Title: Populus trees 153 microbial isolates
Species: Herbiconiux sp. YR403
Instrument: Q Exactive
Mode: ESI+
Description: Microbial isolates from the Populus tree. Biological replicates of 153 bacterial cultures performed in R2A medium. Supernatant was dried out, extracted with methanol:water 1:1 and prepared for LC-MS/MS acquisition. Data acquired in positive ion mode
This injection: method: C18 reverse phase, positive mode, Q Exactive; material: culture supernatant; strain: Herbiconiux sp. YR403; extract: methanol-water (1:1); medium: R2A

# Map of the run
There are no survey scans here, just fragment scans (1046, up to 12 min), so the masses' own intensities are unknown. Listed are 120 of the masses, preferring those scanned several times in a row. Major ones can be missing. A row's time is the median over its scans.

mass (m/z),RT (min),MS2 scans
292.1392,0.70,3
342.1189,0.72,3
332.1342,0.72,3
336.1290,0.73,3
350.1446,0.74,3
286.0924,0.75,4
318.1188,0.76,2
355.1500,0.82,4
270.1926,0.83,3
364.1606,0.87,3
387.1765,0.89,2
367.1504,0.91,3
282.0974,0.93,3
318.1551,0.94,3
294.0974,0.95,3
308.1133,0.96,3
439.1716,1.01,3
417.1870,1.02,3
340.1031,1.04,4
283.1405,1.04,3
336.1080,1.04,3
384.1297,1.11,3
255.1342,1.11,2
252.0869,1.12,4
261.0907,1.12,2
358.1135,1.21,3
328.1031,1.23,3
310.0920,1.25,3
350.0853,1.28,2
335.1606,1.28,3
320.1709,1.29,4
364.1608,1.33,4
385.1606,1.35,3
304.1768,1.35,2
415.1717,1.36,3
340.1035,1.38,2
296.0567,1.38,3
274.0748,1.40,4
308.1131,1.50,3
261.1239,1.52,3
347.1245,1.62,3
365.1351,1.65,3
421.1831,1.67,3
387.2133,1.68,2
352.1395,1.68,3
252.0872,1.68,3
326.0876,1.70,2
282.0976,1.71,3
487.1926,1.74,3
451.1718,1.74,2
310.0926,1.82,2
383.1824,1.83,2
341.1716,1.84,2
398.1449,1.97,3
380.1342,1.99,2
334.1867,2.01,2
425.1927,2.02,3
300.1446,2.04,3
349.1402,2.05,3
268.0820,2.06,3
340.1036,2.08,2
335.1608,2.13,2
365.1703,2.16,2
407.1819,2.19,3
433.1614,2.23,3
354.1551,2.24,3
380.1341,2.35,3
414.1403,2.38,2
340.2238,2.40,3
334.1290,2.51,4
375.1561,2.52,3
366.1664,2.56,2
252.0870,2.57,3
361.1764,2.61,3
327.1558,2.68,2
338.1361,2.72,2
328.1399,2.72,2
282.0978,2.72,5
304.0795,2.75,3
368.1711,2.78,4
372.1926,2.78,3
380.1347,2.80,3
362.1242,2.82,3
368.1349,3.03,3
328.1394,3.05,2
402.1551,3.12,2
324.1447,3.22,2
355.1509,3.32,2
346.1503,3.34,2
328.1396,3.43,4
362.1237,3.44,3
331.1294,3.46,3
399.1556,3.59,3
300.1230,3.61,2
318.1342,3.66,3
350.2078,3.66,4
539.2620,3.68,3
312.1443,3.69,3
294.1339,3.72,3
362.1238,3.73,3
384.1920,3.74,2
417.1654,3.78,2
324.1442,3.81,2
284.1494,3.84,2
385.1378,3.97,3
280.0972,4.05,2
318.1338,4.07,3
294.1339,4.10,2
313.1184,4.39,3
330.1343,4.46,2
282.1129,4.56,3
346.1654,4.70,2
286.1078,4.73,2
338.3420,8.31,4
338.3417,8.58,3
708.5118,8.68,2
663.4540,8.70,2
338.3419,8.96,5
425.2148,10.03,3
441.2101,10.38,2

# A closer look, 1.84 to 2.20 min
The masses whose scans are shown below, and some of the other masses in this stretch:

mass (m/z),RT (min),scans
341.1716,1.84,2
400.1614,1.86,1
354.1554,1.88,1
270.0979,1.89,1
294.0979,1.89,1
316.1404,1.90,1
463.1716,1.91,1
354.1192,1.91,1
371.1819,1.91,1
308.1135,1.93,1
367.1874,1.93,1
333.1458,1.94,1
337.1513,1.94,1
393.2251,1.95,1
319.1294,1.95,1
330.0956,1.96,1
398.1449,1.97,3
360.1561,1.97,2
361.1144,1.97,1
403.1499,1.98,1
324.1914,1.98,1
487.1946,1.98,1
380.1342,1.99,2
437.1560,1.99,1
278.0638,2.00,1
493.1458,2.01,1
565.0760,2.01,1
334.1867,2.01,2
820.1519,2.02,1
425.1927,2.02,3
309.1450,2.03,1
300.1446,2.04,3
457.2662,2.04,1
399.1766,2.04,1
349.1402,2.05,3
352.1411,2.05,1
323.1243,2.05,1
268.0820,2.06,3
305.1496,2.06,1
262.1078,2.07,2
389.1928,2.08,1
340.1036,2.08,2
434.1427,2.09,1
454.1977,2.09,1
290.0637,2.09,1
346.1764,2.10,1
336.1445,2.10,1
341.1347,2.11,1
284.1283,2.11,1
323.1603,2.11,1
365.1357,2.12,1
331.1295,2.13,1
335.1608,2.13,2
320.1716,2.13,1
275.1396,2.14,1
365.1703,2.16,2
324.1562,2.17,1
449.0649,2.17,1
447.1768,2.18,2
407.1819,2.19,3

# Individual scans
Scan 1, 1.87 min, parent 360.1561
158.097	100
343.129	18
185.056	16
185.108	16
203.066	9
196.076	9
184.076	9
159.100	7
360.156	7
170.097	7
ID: Peaks explained: 343.129 C18H19N2O5+, 185.056 C7H9N2O4+, 158.097 C11H12N+. Ion C18H22N3O5+, likely [M+H]+ of C18H21N3O5; structure open. Estimated probability 0.99.
Structure candidates for C18H21N3O5 [M+H]+, most likely first: CC1NC(C(=O)NC(CCC(=O)O)C(=O)O)Cc2c1[nH]c1ccccc21 (in silico), p=14%; not listed, p=86%

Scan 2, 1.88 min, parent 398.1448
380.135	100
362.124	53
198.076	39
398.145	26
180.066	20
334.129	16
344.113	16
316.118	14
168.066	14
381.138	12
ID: Fragment formulas: 380.135 C18H22NO8+, 362.124 C18H20NO7+, 344.113 C18H18NO6+, 334.129 C17H20NO6+, 198.076 C9H12NO4+, 180.066 C9H10NO3+. Ion C18H24NO9+, likely [M+H]+ of C18H23NO9; structure open. Estimated probability 0.85.

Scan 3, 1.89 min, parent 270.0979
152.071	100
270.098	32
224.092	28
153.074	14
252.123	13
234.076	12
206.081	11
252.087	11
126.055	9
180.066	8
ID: Ion C12H16NO6+, likely [M+H]+ of C12H15NO6; structure open. Estimated probability 0.84.

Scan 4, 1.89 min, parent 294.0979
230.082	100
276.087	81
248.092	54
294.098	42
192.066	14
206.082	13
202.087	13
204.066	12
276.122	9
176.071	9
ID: Ion C14H16NO6+, likely [M+H]+ of C14H15NO6; structure open. Estimated probability 0.83.

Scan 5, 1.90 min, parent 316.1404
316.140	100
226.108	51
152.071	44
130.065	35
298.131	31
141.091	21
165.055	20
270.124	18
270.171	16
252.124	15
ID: Ion C15H18N5O3+, likely [M+H]+ of C15H17N5O3; structure open. Estimated probability 0.81.

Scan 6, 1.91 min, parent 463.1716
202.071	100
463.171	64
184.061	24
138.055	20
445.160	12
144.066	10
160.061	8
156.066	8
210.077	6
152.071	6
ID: Ion formula probably C17H32N2NaO9S+. Another ion of the same compound would help confirm this. Estimated probability 0.63.

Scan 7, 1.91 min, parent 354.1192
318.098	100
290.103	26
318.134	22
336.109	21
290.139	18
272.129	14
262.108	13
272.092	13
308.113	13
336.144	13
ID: Peaks explained: 336.109 C16H18NO7+, 318.098 C16H16NO6+, 290.103 C15H16NO5+, 262.108 C14H16NO4+. Ion formula probably C16H20NO8+. Estimated probability 0.88.

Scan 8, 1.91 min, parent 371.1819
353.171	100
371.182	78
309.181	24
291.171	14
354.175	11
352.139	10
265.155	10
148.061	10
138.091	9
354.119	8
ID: Ion formula probably C17H27N2O7+. Another ion of the same compound would help confirm this. Estimated probability 0.82.

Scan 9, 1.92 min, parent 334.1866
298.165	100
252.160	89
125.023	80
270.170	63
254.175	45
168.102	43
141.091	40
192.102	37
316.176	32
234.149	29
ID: Fragment formulas: 298.165 C15H24NO5+, 252.160 C14H22NO3+, 125.023 C6H5O3+. Ion formula probably C15H28NO7+. Estimated probability 0.54.

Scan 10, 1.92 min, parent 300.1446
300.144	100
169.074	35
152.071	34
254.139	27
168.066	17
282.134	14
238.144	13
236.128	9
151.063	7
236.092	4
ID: Ion C14H22NO6+, likely [M+H]+ of C14H21NO6; structure open. Estimated probability 0.98. Likely class: Pyridines and derivatives.

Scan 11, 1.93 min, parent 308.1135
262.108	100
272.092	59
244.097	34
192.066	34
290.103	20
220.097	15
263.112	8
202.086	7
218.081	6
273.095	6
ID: Ion formula C15H18NO6+; adduct and structure open. Estimated probability 1.00.

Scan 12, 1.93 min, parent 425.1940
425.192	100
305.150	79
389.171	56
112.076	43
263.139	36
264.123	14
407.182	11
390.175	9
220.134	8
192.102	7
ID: Fragment formulas: 389.171 C20H25N2O6+, 305.150 C16H21N2O4+, 263.139 C14H19N2O3+, 112.076 C6H10NO+. Ion C20H29N2O8+, likely [M+H]+ of C20H28N2O8; structure open. Estimated probability 0.96.

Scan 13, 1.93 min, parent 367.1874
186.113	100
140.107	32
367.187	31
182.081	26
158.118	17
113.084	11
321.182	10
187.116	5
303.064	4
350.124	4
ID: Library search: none. Formula candidates: C18H27N2O6+ 0.80. The first would be C18H26N2O6 as [M+H]+. Losses from the precursor: CH2O2 to 321.182. By mass alone: 158.118 C8H16NO2+, 140.107 C8H14NO+.

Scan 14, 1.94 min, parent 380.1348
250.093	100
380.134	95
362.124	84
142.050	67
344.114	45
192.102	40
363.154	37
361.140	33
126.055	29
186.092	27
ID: Appears at about the same time as scan 2, and the two masses fit one molecule, C18H23NO9, as [M+H]+ there and [M+H-H2O]+ here. That would make the ion C18H22NO8+.

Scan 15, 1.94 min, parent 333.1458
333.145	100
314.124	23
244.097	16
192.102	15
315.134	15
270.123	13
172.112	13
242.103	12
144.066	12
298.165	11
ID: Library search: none. No formula scored well. By mass alone: 172.112 C12H14N+, 144.066 C6H10NO3+.

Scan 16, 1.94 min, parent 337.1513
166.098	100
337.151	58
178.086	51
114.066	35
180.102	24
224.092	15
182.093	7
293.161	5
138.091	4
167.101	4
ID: Ion formula probably C15H21N4O5+. Another ion of the same compound would help confirm this. Estimated probability 0.65.

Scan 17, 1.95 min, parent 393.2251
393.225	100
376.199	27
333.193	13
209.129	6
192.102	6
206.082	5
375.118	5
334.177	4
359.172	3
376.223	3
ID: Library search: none. No formula scored well. Losses from the precursor: NH3 to 376.199.

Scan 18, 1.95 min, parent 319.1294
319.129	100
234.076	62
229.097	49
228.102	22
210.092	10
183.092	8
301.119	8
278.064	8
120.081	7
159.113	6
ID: Fragment formulas: 301.119 C16H17N2O4+, 234.076 C12H12NO4+, 229.097 C13H13N2O2+, 228.102 C14H14NO2+, 210.092 C14H12NO+, 183.092 C12H11N2+. Ion formula probably C16H19N2O5+. Estimated probability 0.57.

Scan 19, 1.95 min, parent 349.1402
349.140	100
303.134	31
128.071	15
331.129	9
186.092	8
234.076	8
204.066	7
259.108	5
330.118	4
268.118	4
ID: Assigned product ions: 331.129 C17H19N2O5+, 303.134 C16H19N2O4+, 186.092 C12H12NO+, 128.071 C6H10NO2+. Ion formula probably C17H21N2O6+. Estimated probability 0.81.
Structure candidates for C17H20N2O6 [M+H]+, most likely first: COc1cc2c(cc1OC)CN1C(=O)N(CCCC(=O)O)C(=O)C1C2, p=19%; not listed, p=81%

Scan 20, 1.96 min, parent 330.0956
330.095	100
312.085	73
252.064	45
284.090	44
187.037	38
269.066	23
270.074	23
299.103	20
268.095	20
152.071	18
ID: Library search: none. Formula candidates: C15H17NNaO6+ 0.43; C10H21NO9P+ 0.37; C12H21KNO7+ 0.19. Losses from the precursor: H2O to 312.085, CH2O2 to 284.090, C2H4O2 to 270.074. By mass alone: 152.071 C8H10NO2+.

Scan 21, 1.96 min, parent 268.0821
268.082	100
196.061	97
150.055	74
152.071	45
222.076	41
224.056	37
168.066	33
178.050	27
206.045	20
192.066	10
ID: Fragment formulas: 224.056 C10H10NO5+, 222.076 C11H12NO4+, 196.061 C9H10NO4+, 168.066 C8H10NO3+, 152.071 C8H10NO2+, 150.055 C8H8NO2+. Ion C12H14NO6+, likely [M+H]+ of C12H13NO6; structure open. Estimated probability 0.86.

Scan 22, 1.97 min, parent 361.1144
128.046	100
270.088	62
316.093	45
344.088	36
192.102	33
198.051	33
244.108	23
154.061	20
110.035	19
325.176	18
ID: Assigned product ions: 270.088 C14H12N3O3+, 128.046 C4H6N3O2+. Ion C16H17N4O6+, likely [M+H]+ of C16H16N4O6; structure open. Estimated probability 0.71.

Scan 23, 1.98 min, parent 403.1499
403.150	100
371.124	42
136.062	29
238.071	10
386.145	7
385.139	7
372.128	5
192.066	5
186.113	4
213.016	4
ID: Assigned product ions: 385.139 C20H21N2O6+, 371.124 C19H19N2O6+, 238.071 C11H12NO5+. Ion formula probably C20H23N2O7+. Estimated probability 0.57.

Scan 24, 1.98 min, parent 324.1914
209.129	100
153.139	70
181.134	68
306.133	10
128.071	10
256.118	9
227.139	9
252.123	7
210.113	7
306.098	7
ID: Peaks explained: 209.129 C11H17N2O2+, 181.134 C10H17N2O+, 153.139 C9H17N2+, 128.071 C6H10NO2+. Ion C16H26N3O4+, likely [M+H]+ of C16H25N3O4; structure open. Estimated probability 0.95. Likely class: Carboxylic acids and derivatives.

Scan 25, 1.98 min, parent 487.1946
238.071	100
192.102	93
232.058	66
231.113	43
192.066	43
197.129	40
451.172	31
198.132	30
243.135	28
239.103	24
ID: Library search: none. No formula scored well.

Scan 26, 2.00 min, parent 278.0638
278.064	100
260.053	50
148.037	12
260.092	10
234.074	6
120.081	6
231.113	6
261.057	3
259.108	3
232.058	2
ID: Ion C11H13NNaO6+, likely [M+Na]+ of C11H13NO6; structure open. Estimated probability 0.97. Likely class: Carboxylic acids and derivatives.

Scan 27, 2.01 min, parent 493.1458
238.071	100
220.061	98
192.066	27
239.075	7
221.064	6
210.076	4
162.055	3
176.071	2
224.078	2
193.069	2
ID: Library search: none. Formula candidates: C23H29N2O6S2+ 0.09.

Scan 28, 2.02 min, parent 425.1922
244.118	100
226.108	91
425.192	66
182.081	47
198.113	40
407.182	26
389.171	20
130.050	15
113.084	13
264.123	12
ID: Ion formula probably C20H29N2O8+. Estimated probability 0.83.

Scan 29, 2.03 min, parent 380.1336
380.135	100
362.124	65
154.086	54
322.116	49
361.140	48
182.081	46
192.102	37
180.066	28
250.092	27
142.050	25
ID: Elutes with scan 2, and together they fit one molecule, C18H23NO9, as [M+H]+ there and [M+H-H2O]+ here. That would make the ion C18H22NO8+.

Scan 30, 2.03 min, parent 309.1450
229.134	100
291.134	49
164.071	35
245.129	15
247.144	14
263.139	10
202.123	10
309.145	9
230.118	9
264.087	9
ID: Assigned ions: 291.134 C15H19N2O4+, 245.129 C14H17N2O2+, 229.134 C14H17N2O+, 164.071 C9H10NO2+. Ion C15H21N2O5+, likely [M+H]+ of C15H20N2O5; structure open. Estimated probability 0.82. Likely class: Carboxylic acids and derivatives.

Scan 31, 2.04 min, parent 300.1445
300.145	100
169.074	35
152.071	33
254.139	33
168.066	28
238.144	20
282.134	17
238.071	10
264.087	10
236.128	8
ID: Ion C14H22NO6+, likely [M+H]+ of C14H21NO6; structure open. Estimated probability 0.98.

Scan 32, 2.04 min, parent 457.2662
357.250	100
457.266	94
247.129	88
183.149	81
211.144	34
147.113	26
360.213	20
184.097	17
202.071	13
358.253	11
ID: Ion C21H37N4O7+, likely [M+H]+ of C21H36N4O7; structure open. Estimated probability 0.99.
Structure candidates for C21H36N4O7 [M+H]+, most likely first: CCC(C)C(NC(=O)C1CCCN1)C(=O)NC(CCCCNC(=O)CCC(=O)O)C(=O)O (in silico), p=12%; CC(C)CC(NC(=O)C1CCCN1)C(=O)NC(CCCCNC(=O)CCC(=O)O)C(=O)O (in silico), p=9%; not listed, p=79%

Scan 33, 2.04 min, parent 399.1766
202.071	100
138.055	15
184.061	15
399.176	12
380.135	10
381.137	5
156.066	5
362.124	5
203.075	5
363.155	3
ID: Ion formula probably C18H27N2O8+. Estimated probability 0.59.

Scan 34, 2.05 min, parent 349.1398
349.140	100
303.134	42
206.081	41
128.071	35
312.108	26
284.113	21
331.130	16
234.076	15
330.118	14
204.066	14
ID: Assigned ions: 303.134 C16H19N2O4+, 284.113 C13H18NO6+, 206.081 C11H12NO3+, 128.071 C6H10NO2+. Ion C17H21N2O6+, likely [M+H]+ of C17H20N2O6; structure open. Estimated probability 0.87.

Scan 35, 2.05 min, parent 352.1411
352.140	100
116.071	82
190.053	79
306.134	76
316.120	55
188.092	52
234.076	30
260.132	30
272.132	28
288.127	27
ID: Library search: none. No formula scored well. Losses from the precursor: 2 H2O to 316.120. By mass alone: 116.071 C5H10NO2+.

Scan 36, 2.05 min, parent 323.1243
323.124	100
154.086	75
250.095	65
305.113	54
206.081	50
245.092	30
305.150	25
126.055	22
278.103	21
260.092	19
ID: Ion C15H19N2O6+, likely [M+H]+ of C15H18N2O6; structure open. Estimated probability 0.83.
Structure candidates for C15H18N2O6 [M+H]+, most likely first: Dietziamide B, CC=C1NC(=O)C(C(C2=C(O)C(=CC)NC2=O)C(O)CO)=C1O, p=26%; not listed, p=74%

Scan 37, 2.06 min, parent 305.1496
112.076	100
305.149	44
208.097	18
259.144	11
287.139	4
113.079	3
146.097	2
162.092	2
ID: Peaks explained: 287.139 C16H19N2O3+, 259.144 C15H19N2O2+, 208.097 C11H14NO3+, 112.076 C6H10NO+. Ion formula C16H21N2O4+; adduct and structure open. Estimated probability 0.98. Likely class: Carboxylic acids and derivatives. Possibly formed in the source.

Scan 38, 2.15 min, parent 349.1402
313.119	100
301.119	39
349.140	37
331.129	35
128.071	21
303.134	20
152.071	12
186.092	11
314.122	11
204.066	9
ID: Fragments: 331.129 C17H19N2O5+, 313.119 C17H17N2O4+, 301.119 C16H17N2O4+, 128.071 C6H10NO2+. Ion C17H21N2O6+, likely [M+H]+ of C17H20N2O6; structure open. Estimated probability 0.74.

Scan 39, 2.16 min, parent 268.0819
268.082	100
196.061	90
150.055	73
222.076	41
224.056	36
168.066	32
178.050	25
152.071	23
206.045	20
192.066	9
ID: Ion C12H14NO6+, likely [M+H]+ of C12H13NO6; structure open. Estimated probability 0.86.

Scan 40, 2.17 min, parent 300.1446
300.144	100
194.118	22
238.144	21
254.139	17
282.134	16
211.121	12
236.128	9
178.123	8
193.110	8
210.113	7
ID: Ion formula probably C14H22NO6+. Estimated probability 0.88.

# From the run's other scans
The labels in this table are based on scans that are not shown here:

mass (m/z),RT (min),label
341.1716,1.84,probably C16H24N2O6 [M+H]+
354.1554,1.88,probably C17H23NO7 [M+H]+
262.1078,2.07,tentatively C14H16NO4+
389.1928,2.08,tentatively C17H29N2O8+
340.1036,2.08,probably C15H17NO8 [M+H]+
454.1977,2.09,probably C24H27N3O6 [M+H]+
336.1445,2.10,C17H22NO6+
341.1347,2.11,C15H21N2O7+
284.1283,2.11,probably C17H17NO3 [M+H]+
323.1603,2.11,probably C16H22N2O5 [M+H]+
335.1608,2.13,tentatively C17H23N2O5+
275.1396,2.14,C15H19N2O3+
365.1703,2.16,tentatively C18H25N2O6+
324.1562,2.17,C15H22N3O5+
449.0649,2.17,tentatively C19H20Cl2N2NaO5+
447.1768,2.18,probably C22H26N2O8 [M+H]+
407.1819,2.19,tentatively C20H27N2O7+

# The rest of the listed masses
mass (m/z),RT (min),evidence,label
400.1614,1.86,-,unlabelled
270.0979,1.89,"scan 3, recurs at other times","probably C12H15NO6 [M+H]+ (perhaps background, or a peak's tail)"
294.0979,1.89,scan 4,probably C14H15NO6 [M+H]+
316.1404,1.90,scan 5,probably C15H17N5O3 [M+H]+
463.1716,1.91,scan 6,tentatively C17H32N2NaO9S+
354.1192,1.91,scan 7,tentatively C16H20NO8+
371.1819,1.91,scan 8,tentatively C17H27N2O7+
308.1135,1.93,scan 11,C15H18NO6+
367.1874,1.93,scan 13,unlabelled
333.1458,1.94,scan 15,unlabelled
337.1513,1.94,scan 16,tentatively C15H21N4O5+
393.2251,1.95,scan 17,unlabelled
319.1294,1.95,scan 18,tentatively C16H19N2O5+
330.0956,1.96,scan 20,unlabelled
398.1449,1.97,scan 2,probably C18H23NO9 [M+H]+
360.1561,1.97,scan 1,probably C18H21N3O5 [M+H]+
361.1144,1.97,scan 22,probably C16H16N4O6 [M+H]+
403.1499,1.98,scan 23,tentatively C20H23N2O7+
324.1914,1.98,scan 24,probably C16H25N3O4 [M+H]+
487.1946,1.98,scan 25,unlabelled
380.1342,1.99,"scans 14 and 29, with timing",probably [M+H-H2O]+ of the molecule that gives 398.1449 (C18H23NO9)
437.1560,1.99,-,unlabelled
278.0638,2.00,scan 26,probably C11H13NO6 [M+Na]+
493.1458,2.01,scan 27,unlabelled
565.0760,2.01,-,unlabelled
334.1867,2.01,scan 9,tentatively C15H28NO7+
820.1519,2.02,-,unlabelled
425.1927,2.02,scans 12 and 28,probably C20H28N2O8 [M+H]+
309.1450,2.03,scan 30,probably C15H20N2O5 [M+H]+
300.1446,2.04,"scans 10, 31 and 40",probably C14H21NO6 [M+H]+
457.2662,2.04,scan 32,probably C21H36N4O7 [M+H]+
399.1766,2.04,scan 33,tentatively C18H27N2O8+
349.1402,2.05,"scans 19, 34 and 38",probably C17H20N2O6 [M+H]+
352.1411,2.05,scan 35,unlabelled
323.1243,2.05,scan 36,probably C15H18N2O6 [M+H]+
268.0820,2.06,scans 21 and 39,probably C12H13NO6 [M+H]+
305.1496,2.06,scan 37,C16H21N2O4+
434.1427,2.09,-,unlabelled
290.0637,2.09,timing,probably [M+Na]+ of the molecule that gives 268.0820 (C12H13NO6)
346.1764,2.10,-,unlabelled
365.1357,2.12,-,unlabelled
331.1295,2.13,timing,probably [M+H-H2O]+ of the molecule that gives 349.1402 (C17H20N2O6)
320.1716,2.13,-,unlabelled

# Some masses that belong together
- At 1.97 min, 2 masses probably come from one molecule, C18H23NO9: 398.1449 [M+H]+ and 380.1342 [M+H-H2O]+.
- At 2.05 min, 2 masses probably come from one molecule, C17H20N2O6: 349.1402 [M+H]+ and 331.1295 [M+H-H2O]+.
- At 2.06 min, 2 masses probably come from one molecule, C12H13NO6: 268.0820 [M+H]+ and 290.0637 [M+Na]+.